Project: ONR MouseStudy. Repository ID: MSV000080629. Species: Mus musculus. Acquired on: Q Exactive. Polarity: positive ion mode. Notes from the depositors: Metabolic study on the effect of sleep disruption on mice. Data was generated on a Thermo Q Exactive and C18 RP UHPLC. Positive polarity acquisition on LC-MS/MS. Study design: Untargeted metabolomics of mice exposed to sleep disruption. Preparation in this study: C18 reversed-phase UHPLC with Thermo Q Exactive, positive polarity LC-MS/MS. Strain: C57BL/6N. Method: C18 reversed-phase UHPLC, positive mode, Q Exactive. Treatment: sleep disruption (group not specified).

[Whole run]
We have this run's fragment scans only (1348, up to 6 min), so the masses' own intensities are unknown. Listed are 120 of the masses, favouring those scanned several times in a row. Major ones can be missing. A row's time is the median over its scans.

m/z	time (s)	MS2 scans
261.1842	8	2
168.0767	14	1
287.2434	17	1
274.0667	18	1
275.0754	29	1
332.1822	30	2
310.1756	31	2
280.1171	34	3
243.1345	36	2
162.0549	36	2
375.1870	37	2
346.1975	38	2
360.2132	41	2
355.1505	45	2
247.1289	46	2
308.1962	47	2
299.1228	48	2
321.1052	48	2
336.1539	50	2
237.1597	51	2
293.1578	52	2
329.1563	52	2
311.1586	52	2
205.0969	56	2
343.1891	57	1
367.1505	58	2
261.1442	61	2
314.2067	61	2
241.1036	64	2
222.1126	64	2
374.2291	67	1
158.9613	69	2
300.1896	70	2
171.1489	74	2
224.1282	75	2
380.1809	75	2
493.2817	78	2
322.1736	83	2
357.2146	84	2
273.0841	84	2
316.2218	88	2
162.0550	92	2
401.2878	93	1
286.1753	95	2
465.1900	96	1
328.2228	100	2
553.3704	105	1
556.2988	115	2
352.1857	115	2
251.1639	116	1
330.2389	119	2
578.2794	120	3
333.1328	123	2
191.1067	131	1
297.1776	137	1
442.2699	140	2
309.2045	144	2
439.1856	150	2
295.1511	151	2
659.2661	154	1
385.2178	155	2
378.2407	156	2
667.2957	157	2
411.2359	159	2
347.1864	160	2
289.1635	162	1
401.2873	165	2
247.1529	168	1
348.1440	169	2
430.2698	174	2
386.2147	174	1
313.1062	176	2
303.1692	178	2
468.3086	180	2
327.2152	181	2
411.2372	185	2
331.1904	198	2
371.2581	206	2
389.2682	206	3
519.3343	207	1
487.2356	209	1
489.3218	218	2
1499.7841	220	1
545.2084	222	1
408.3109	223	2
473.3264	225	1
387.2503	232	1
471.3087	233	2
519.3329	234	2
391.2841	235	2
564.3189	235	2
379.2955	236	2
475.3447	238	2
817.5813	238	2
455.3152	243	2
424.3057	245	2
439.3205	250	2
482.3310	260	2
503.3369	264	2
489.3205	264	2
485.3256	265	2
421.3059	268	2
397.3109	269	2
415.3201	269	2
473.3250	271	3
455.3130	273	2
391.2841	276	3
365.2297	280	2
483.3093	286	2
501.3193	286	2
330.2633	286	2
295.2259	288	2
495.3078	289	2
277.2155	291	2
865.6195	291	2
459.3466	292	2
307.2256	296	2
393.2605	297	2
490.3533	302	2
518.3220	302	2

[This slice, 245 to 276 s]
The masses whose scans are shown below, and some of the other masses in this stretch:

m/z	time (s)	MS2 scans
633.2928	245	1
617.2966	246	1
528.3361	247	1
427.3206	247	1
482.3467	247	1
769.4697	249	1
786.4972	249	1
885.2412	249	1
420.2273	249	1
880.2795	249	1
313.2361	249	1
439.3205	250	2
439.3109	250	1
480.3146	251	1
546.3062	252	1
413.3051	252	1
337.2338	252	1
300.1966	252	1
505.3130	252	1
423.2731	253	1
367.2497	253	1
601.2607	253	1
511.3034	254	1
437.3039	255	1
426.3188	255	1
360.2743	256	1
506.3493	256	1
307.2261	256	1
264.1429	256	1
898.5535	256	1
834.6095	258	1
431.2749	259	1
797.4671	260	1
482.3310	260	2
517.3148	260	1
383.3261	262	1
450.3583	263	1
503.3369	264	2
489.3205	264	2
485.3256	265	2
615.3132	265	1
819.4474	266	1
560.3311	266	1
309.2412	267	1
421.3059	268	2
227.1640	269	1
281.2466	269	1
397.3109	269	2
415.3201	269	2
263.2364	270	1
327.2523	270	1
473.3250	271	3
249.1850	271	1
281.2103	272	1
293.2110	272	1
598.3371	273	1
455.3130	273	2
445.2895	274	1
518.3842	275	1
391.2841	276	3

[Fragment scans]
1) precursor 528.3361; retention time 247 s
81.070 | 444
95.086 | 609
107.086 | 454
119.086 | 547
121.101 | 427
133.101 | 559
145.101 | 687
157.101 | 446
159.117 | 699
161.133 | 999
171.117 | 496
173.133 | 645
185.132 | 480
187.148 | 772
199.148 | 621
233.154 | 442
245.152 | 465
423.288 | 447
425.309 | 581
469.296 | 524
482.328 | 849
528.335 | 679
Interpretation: Ion formula probably C28H50NO6S+. Likely class: Steroids and steroid derivatives.
Peak assignments: 528.335 C28H50NO6S+ precursor | 482.328 C27H48NO4S+ loss of CH2O2 | 469.296 C26H45O5S+ loss of C2H5NO | 425.309 C25H45O3S+ | 423.288 C28H39O3+ | 245.152 C16H21O2+ | 233.154 C15H21O2+ | 199.148 C15H19+ | 187.148 C14H19+ | 185.132 C14H17+ | 173.133 C13H17+ | 171.117 C13H15+ | 161.133 C12H17+ | 159.117 C12H15+ | 157.101 C12H13+ | 145.101 C11H13+ | 119.086 C9H11+ | 107.086 C8H11+ | 95.086 C7H11+ | 81.070 C6H9+

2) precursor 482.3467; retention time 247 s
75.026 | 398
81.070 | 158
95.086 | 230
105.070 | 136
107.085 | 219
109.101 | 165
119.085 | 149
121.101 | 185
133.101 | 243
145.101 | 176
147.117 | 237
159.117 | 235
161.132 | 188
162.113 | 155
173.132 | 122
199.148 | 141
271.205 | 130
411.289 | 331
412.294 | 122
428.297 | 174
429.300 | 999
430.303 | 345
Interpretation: C27H48NO6+; most likely C27H44O6 as [M+NH4]+. No structure assigned. Likely class: Steroids and steroid derivatives. This scan alone may not settle the call.
Peak assignments: 429.300 C27H41O4+ loss of 2 H2O + NH3 | 411.289 C27H39O3+ | 199.148 C15H19+ | 173.132 C13H17+ | 162.113 C7H16NO3+ | 161.132 C12H17+ | 159.117 C12H15+ | 147.117 C11H15+ | 145.101 C11H13+ | 119.085 C9H11+ | 109.101 C8H13+ | 107.085 C8H11+ | 105.070 C8H9+ | 95.086 C7H11+ | 81.070 C6H9+

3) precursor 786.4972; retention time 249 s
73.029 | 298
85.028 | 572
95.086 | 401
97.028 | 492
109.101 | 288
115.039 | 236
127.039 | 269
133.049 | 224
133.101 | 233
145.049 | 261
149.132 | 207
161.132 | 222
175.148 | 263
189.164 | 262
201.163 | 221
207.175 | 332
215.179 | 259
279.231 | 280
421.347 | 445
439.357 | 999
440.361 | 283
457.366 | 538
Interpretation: C41H72NO13+; most likely C41H68O13 as [M+NH4]+. No structure assigned. Likely class: Prenol lipids.
Peak assignments: 457.366 C30H49O3+ | 439.357 C30H47O2+ | 421.347 C30H45O+ | 279.231 C18H31O2+ | 215.179 C16H23+ | 207.175 C14H23O+ | 201.163 C15H21+ | 189.164 C14H21+ | 175.148 C13H19+ | 161.132 C12H17+ | 149.132 C11H17+ | 145.049 C6H9O4+ | 133.049 C5H9O4+ | 127.039 C6H7O3+ | 115.039 C5H7O3+ | 109.101 C8H13+ | 97.028 C5H5O2+ | 95.086 C7H11+ | 85.028 C4H5O2+ | 73.029 C3H5O2+

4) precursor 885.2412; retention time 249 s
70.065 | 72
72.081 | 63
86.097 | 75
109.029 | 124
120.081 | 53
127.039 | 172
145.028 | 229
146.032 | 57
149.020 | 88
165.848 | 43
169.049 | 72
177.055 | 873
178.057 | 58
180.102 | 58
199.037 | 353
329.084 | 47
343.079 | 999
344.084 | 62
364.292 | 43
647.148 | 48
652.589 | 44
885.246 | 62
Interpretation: Tentatively COc1cc(C=CC(=O)OCC2OC(COC(C)=O)(OC3OC(COC(C)=O)C(O)C(OC(C)=O)C3OC(C)=O)C(OC(=O)C=Cc3ccc(O)c(OC)c3)C2O)ccc1O or a related isomer (C40H46O21, [M+Na]+).
Peak assignments: 885.246 C40H46NaO21+ precursor | 647.148 C26H31O19+ | 343.079 C16H16NaO7+ | 329.084 C12H18NaO9+ | 199.037 C10H8NaO3+ | 177.055 C10H9O3+ | 169.049 C8H9O4+ | 149.020 C6H6NaO3+ | 145.028 C9H5O2+ | 127.039 C6H7O3+ | 109.029 C6H5O2+

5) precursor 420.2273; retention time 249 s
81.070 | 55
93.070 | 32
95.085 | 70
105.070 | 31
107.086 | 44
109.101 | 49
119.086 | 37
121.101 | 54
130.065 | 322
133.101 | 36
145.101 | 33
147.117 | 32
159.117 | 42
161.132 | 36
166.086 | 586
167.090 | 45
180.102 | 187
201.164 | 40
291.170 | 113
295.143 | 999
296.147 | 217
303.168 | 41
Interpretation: C25H30N3O3+; most likely C25H29N3O3 as [M+H]+. No structure assigned.
Peak assignments: 303.168 C17H23N2O3+ | 295.143 C18H19N2O2+ | 291.170 C16H23N2O3+ | 201.164 C15H21+ | 180.102 C10H14NO2+ | 166.086 C9H12NO2+ | 159.117 C12H15+ | 130.065 C9H8N+ | 109.101 C8H13+ | 107.086 C8H11+ | 95.085 C7H11+ | 81.070 C6H9+

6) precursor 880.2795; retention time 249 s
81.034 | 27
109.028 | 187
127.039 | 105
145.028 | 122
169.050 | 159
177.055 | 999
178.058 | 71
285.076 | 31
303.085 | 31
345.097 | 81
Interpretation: Appears at about the same time as scan 4, and the two masses fit one molecule, C40H46O21, as [M+Na]+ there and [M+NH4]+ here. Tentatively COc1cc(C=CC(=O)OCC2OC(COC(C)=O)(OC3OC(COC(C)=O)C(O)C(OC(C)=O)C3OC(C)=O)C(OC(=O)C=Cc3ccc(O)c(OC)c3)C2O)ccc1O or a related isomer (C40H46O21, [M+NH4]+). Likely class: Carboxylic acids and derivatives.
Peak assignments: 345.097 C18H17O7+ | 177.055 C10H9O3+ | 169.050 C8H9O4+ | 145.028 C9H5O2+ | 127.039 C6H7O3+ | 109.028 C6H5O2+

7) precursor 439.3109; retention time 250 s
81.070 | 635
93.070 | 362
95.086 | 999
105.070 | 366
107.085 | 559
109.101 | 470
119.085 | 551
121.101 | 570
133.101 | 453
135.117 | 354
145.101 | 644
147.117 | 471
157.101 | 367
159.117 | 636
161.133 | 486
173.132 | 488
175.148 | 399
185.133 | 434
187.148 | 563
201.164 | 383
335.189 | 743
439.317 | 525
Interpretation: Low-mass fragments fit 173.132 C13H17+, 161.133 C12H17+, 159.117 C12H15+, 157.101 C12H13+, 147.117 C11H15+, 145.101 C11H13+, 135.117 C10H15+, 119.085 C9H11+, 109.101 C8H13+, 107.085 C8H11+, 105.070 C8H9+, 95.086 C7H11+, 93.070 C7H9+, 81.070 C6H9+.

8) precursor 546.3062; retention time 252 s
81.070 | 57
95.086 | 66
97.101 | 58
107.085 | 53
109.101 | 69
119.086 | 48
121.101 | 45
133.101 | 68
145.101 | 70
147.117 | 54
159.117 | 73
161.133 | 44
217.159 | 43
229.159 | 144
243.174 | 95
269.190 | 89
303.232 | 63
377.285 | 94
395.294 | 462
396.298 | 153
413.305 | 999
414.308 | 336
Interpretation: Ion formula probably C27H48NO8S+.

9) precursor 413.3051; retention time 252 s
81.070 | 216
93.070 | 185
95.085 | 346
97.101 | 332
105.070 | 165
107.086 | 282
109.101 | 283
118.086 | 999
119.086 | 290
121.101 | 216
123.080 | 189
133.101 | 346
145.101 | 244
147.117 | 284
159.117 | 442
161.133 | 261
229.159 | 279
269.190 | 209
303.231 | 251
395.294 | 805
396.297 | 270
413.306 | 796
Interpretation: The ion is C27H41O3+.
Ranked candidates for C27H40O3 [M+H]+: Calcipotriol, C=C1C(=CC=C2CCCC3(C)C2CCC3C(C)C=CC(O)C2CC2)CC(O)CC1O: 0.10 | other: 0.90
Peak assignments: 413.306 C27H41O3+ precursor | 395.294 C27H39O2+ loss of H2O | 303.231 C20H31O2+ | 269.190 C19H25O+ | 229.159 C16H21O+ | 161.133 C12H17+ | 159.117 C12H15+ | 147.117 C11H15+ | 145.101 C11H13+ | 123.080 C8H11O+ | 119.086 C9H11+ | 109.101 C8H13+ | 107.086 C8H11+ | 105.070 C8H9+ | 97.101 C7H13+ | 95.085 C7H11+ | 93.070 C7H9+ | 81.070 C6H9+

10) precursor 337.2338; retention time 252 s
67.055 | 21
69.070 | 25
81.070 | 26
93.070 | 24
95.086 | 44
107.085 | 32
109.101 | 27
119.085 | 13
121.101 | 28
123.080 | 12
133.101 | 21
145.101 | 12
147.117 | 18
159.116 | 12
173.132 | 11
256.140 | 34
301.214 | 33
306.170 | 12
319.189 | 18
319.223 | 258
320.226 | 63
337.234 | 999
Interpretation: C18H34NaO4+; most likely C18H34O4 as [M+Na]+. No structure assigned.
Peak assignments: 337.234 C18H34NaO4+ precursor | 319.223 C18H32NaO3+ loss of H2O | 173.132 C13H17+ | 159.116 C12H15+ | 147.117 C11H15+ | 145.101 C11H13+ | 123.080 C8H11O+ | 119.085 C9H11+ | 109.101 C8H13+ | 107.085 C8H11+ | 95.086 C7H11+ | 93.070 C7H9+ | 81.070 C6H9+ | 69.070 C5H9+ | 67.055 C5H7+

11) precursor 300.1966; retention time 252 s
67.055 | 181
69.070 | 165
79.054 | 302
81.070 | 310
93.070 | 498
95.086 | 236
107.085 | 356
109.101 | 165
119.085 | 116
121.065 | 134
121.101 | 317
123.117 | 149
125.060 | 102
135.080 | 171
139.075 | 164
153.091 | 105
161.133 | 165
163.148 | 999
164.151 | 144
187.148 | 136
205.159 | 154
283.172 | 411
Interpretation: The ion is C16H30NO2S+.
Peak assignments: 283.172 C16H27O2S+ loss of NH3 | 205.159 C14H21O+ | 187.148 C14H19+ | 163.148 C12H19+ | 161.133 C12H17+ | 153.091 C9H13O2+ | 139.075 C8H11O2+ | 135.080 C9H11O+ | 125.060 C7H9O2+ | 123.117 C9H15+ | 121.065 C8H9O+ | 119.085 C9H11+ | 109.101 C8H13+ | 107.085 C8H11+ | 95.086 C7H11+ | 93.070 C7H9+ | 81.070 C6H9+ | 79.054 C6H7+ | 69.070 C5H9+ | 67.055 C5H7+

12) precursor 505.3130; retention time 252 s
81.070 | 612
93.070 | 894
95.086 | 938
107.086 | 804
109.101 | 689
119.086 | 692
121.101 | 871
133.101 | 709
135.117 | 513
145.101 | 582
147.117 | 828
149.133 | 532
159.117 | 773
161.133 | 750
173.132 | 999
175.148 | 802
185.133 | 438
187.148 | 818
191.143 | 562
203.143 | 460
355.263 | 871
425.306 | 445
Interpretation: C29H45O7+; most likely C29H44O7 as [M+H]+. No structure assigned.
Peak assignments: 425.306 C28H41O3+ loss of CH4O4 | 355.263 C24H35O2+ | 203.143 C14H19O+ | 191.143 C13H19O+ | 187.148 C14H19+ | 185.133 C14H17+ | 175.148 C13H19+ | 173.132 C13H17+ | 161.133 C12H17+ | 159.117 C12H15+ | 149.133 C11H17+ | 147.117 C11H15+ | 145.101 C11H13+ | 135.117 C10H15+ | 119.086 C9H11+ | 109.101 C8H13+ | 107.086 C8H11+ | 95.086 C7H11+ | 93.070 C7H9+ | 81.070 C6H9+

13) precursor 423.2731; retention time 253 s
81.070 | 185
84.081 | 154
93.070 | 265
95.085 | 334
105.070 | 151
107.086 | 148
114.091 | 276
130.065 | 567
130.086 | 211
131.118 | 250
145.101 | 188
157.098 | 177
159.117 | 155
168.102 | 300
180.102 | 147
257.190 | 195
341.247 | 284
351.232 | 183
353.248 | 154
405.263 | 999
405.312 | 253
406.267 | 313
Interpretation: Neutral losses: H2O to 405.263. Low-mass fragments fit 159.117 C12H15+, 145.101 C11H13+, 130.065 C9H8N+, 107.086 C8H11+, 105.070 C8H9+, 95.085 C7H11+, 93.070 C7H9+, 84.081 C5H10N+, 81.070 C6H9+. Ranked ion formulas (unconfirmed): C25H35N4O2+, score 0.10.

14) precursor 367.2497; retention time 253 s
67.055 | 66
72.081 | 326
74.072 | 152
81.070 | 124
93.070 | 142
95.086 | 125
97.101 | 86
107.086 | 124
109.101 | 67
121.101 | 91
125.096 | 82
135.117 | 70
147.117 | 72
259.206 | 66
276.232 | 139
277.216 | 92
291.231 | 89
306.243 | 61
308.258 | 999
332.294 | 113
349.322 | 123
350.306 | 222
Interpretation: Ion formula probably C21H35O5+. This scan alone may not settle the call.

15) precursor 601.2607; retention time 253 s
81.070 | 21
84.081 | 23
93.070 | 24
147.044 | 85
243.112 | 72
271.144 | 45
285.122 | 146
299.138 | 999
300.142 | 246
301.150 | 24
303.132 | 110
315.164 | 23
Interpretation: The ion is C33H37N4O7+.
Peak assignments: 303.132 C16H19N2O4+ | 299.138 C17H19N2O3+ | 285.122 C16H17N2O3+ | 271.144 C16H19N2O2+ | 243.112 C14H15N2O2+ | 147.044 C9H7O2+

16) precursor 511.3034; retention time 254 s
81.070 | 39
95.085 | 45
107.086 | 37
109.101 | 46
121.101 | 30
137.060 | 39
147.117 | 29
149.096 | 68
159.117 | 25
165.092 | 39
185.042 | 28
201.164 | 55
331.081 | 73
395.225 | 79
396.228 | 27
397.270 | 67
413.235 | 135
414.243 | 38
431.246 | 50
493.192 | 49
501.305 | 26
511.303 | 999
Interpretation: C29H44NaO6+; most likely C29H44O6 as [M+Na]+. No structure assigned.
Peak assignments: 511.303 C29H44NaO6+ precursor | 397.270 C24H38NaO3+ | 201.164 C15H21+ | 185.042 C6H10NaO5+ | 165.092 C10H13O2+ | 159.117 C12H15+ | 149.096 C10H13O+ | 147.117 C11H15+ | 137.060 C8H9O2+ | 109.101 C8H13+ | 107.086 C8H11+ | 95.085 C7H11+ | 81.070 C6H9+

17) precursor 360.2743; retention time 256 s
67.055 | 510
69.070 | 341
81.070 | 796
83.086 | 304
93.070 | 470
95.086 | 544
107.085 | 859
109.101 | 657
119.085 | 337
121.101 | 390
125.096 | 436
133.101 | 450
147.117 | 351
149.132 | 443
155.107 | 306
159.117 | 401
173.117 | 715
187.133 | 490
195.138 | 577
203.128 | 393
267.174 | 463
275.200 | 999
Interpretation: C19H38NO5+; most likely C19H34O5 as [M+NH4]+. No structure assigned.
Peak assignments: 275.200 C18H27O2+ | 203.128 C10H19O4+ | 195.138 C12H19O2+ | 187.133 C10H19O3+ | 173.117 C9H17O3+ | 159.117 C12H15+ | 155.107 C9H15O2+ | 149.132 C11H17+ | 147.117 C11H15+ | 125.096 C8H13O+ | 119.085 C9H11+ | 109.101 C8H13+ | 107.085 C8H11+ | 95.086 C7H11+ | 93.070 C7H9+ | 83.086 C6H11+ | 81.070 C6H9+ | 69.070 C5H9+ | 67.055 C5H7+

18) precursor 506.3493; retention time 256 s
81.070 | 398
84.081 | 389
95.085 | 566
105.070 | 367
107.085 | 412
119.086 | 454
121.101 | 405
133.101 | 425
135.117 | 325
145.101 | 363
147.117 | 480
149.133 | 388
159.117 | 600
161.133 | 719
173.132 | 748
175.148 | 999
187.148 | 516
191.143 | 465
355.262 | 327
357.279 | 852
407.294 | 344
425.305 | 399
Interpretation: Comes out with scan 16, and the two masses fit one molecule, C29H44O6, as [M+Na]+ there and [M+NH4]+ here. Without that clue: Low-mass fragments fit 173.132 C13H17+, 161.133 C12H17+, 159.117 C12H15+, 149.133 C11H17+, 147.117 C11H15+, 145.101 C11H13+, 135.117 C10H15+, 119.086 C9H11+, 107.085 C8H11+, 105.070 C8H9+, 95.085 C7H11+, 84.081 C5H10N+, 81.070 C6H9+. Ranked ion formulas (unconfirmed): C29H48NO6+, score 0.32.

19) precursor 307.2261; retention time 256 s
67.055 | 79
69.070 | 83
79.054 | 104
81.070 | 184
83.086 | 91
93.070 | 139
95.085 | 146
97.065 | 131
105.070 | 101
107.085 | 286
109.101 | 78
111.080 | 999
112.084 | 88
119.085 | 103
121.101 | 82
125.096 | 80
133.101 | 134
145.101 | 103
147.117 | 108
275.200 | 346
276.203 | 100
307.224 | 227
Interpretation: Elutes with scan 17, and the two masses fit one molecule, C19H34O5, as [M+NH4]+ there and [M+H-2H2O]+ here. The ion is then C19H31O3+.
Peak assignments: 307.224 C19H31O3+ precursor | 275.200 C18H27O2+ loss of CH4O | 147.117 C11H15+ | 145.101 C11H13+ | 125.096 C8H13O+ | 119.085 C9H11+ | 111.080 C7H11O+ | 109.101 C8H13+ | 107.085 C8H11+ | 105.070 C8H9+ | 97.065 C6H9O+ | 95.085 C7H11+ | 93.070 C7H9+ | 83.086 C6H11+ | 81.070 C6H9+ | 79.054 C6H7+ | 69.070 C5H9+ | 67.055 C5H7+

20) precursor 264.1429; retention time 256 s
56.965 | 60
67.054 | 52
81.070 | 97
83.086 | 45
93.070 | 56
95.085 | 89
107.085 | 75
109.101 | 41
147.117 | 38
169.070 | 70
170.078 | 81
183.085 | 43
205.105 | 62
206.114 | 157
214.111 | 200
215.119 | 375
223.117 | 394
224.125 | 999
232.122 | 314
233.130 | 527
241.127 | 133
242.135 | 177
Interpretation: Low-mass fragments fit 107.085 C8H11+, 95.085 C7H11+, 93.070 C7H9+, 81.070 C6H9+, 67.054 C5H7+.

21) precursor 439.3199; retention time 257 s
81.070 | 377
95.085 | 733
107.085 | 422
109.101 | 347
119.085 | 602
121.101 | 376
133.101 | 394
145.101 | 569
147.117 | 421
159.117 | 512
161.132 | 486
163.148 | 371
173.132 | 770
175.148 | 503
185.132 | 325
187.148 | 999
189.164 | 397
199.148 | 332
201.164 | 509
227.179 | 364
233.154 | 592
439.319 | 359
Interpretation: The ion is C29H43O3+.
Peak assignments: 439.319 C29H43O3+ precursor | 233.154 C15H21O2+ | 227.179 C17H23+ | 201.164 C15H21+ | 199.148 C15H19+ | 189.164 C14H21+ | 187.148 C14H19+ | 185.132 C14H17+ | 175.148 C13H19+ | 173.132 C13H17+ | 163.148 C12H19+ | 161.132 C12H17+ | 159.117 C12H15+ | 147.117 C11H15+ | 145.101 C11H13+ | 119.085 C9H11+ | 109.101 C8H13+ | 107.085 C8H11+ | 95.085 C7H11+ | 81.070 C6H9+

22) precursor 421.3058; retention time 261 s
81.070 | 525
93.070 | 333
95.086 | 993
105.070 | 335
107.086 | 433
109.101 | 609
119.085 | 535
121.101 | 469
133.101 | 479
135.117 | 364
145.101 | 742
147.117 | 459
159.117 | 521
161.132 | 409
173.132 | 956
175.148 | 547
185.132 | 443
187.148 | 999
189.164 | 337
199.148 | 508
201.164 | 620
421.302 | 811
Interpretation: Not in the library, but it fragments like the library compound (CC12CCC(O)CC1=CCC1C2CCC2(C)C1CCC2N1CC(O)CC1C(=O)O) offset by +17.0265 = +H3N. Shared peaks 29, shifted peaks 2. Ion formula C24H41N2O4+. The formula is firmer than the structure.
Peak assignments: 421.302 C24H41N2O4+ precursor | 199.148 C15H19+ | 189.164 C14H21+ | 187.148 C14H19+ | 185.132 C14H17+ | 175.148 C13H19+ | 173.132 C13H17+ | 161.132 C12H17+ | 159.117 C12H15+ | 147.117 C11H15+ | 145.101 C11H13+ | 135.117 C10H15+ | 119.085 C9H11+ | 109.101 C8H13+ | 107.086 C8H11+ | 105.070 C8H9+ | 95.086 C7H11+ | 93.070 C7H9+ | 81.070 C6H9+

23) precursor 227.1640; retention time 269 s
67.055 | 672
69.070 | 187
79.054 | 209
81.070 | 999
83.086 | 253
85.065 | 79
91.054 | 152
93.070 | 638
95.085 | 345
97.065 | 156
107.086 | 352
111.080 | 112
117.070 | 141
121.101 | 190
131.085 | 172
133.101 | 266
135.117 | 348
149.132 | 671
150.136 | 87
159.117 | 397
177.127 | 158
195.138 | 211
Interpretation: The ion is C13H23O3+.
Peak assignments: 195.138 C12H19O2+ loss of CH4O | 177.127 C12H17O+ | 159.117 C12H15+ | 149.132 C11H17+ loss of C2H6O3 | 135.117 C10H15+ loss of C3H8O3 | 131.085 C10H11+ | 117.070 C9H9+ | 111.080 C7H11O+ | 107.086 C8H11+ | 97.065 C6H9O+ | 95.085 C7H11+ | 93.070 C7H9+ | 91.054 C7H7+ | 85.065 C5H9O+ | 83.086 C6H11+ | 81.070 C6H9+ | 79.054 C6H7+ | 69.070 C5H9+ | 67.055 C5H7+

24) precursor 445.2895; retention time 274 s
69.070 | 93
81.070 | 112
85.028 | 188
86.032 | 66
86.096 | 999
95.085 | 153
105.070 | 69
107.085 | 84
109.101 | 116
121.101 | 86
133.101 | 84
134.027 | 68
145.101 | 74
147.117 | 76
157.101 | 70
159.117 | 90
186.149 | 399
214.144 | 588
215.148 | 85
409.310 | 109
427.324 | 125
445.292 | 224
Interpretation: Low-mass fragments fit 159.117 C12H15+, 157.101 C12H13+, 147.117 C11H15+, 145.101 C11H13+, 109.101 C8H13+, 107.085 C8H11+, 105.070 C8H9+, 95.085 C7H11+, 86.096 C5H12N+, 85.028 C4H5O2+, 81.070 C6H9+, 69.070 C5H9+. Ranked ion formulas (unconfirmed): C22H41N2O7+, score 0.16.

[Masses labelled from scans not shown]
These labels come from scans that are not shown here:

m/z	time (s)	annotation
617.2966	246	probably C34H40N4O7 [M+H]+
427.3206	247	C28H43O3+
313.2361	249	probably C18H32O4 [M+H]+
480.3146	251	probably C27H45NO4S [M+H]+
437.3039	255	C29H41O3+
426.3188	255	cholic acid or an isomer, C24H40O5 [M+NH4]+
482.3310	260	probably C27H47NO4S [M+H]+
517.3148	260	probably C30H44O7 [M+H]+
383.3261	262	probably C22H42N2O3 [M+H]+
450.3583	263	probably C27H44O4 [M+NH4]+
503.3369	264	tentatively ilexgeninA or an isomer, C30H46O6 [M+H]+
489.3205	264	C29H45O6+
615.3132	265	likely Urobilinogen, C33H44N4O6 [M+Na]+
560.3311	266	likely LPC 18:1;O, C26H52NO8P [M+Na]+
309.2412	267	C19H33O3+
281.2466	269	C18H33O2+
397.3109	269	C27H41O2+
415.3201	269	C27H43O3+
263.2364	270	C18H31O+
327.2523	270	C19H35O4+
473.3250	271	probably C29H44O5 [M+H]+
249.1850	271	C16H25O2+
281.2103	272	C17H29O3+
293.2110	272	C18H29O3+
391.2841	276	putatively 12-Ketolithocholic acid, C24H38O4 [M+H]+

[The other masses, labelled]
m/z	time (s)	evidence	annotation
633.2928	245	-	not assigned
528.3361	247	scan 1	tentatively C28H50NO6S+
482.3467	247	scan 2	probably C27H44O6 [M+NH4]+
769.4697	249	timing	probably [M+H]+ of the molecule that gives 786.4972 (C41H68O13)
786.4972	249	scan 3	probably C41H68O13 [M+NH4]+
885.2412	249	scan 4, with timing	probably [M+Na]+ of the molecule that gives 880.2795 (C40H46O21)
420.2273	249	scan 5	probably C25H29N3O3 [M+H]+
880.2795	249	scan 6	tentatively COc1cc(C=CC(=O)OCC2OC(COC(C)=O)(OC3OC(COC(C)=O)C(O)C(OC(C)=O)C3OC(C)=O)C(OC(=O)C=Cc3ccc(O)c(OC)c3)C2O)ccc1O or an isomer, C40H46O21 [M+NH4]+
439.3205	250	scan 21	C29H43O3+
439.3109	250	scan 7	not assigned
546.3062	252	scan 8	tentatively C27H48NO8S+
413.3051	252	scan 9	C27H41O3+
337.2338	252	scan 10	probably C18H34O4 [M+Na]+
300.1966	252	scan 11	C16H30NO2S+
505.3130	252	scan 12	probably C29H44O7 [M+H]+
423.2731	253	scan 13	not assigned
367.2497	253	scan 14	tentatively C21H35O5+
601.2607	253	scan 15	C33H37N4O7+
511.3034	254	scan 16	probably C29H44O6 [M+Na]+
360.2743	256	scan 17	probably C19H34O5 [M+NH4]+
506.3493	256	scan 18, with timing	probably [M+NH4]+ of the molecule that gives 511.3034 (C29H44O6)
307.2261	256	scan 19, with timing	probably [M+H-2H2O]+ of the molecule that gives 360.2743 (C19H34O5)
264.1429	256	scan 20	not assigned
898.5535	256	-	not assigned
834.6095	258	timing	probably [2M+NH4]+ of the molecule that gives 426.3188 (cholic acid or an isomer)
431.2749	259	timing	probably [M+Na]+ of the molecule that gives 426.3188 (cholic acid or an isomer)
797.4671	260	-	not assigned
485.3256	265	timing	probably [M+H-H2O]+ of the molecule that gives 503.3369 (tentatively ilexgeninA or an isomer)
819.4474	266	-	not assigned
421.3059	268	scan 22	C24H41N2O4+
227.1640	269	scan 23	C13H23O3+
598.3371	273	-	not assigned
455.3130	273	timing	probably [M+H-H2O]+ of the molecule that gives 473.3250 (C29H44O5)
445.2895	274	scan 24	not assigned
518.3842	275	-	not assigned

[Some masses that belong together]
- At 249 s, 2 masses probably come from one molecule, C41H68O13: 786.4972 [M+NH4]+ and 769.4697 [M+H]+.
- At 249 s, 2 masses probably come from one molecule, tentatively COc1cc(C=CC(=O)OCC2OC(COC(C)=O)(OC3OC(COC(C)=O)C(O)C(OC(C)=O)C3OC(C)=O)C(OC(=O)C=Cc3ccc(O)c(OC)c3)C2O)ccc1O or an isomer (C40H46O21): 880.2795 [M+NH4]+ and 885.2412 [M+Na]+.
- At 254 s, 2 masses probably come from one molecule, C29H44O6: 511.3034 [M+Na]+ and 506.3493 [M+NH4]+.
- At 255 s, 3 masses probably come from one molecule, cholic acid or an isomer (C24H40O5): 426.3188 [M+NH4]+, 431.2749 [M+Na]+ and 834.6095 [2M+NH4]+.
- At 256 s, 2 masses probably come from one molecule, C19H34O5: 360.2743 [M+NH4]+ and 307.2261 [M+H-2H2O]+.
- At 264 s, 2 masses probably come from one molecule, tentatively ilexgeninA or an isomer (C30H46O6): 503.3369 [M+H]+ and 485.3256 [M+H-H2O]+.
- At 271 s, 2 masses probably come from one molecule, C29H44O5: 473.3250 [M+H]+ and 455.3130 [M+H-H2O]+.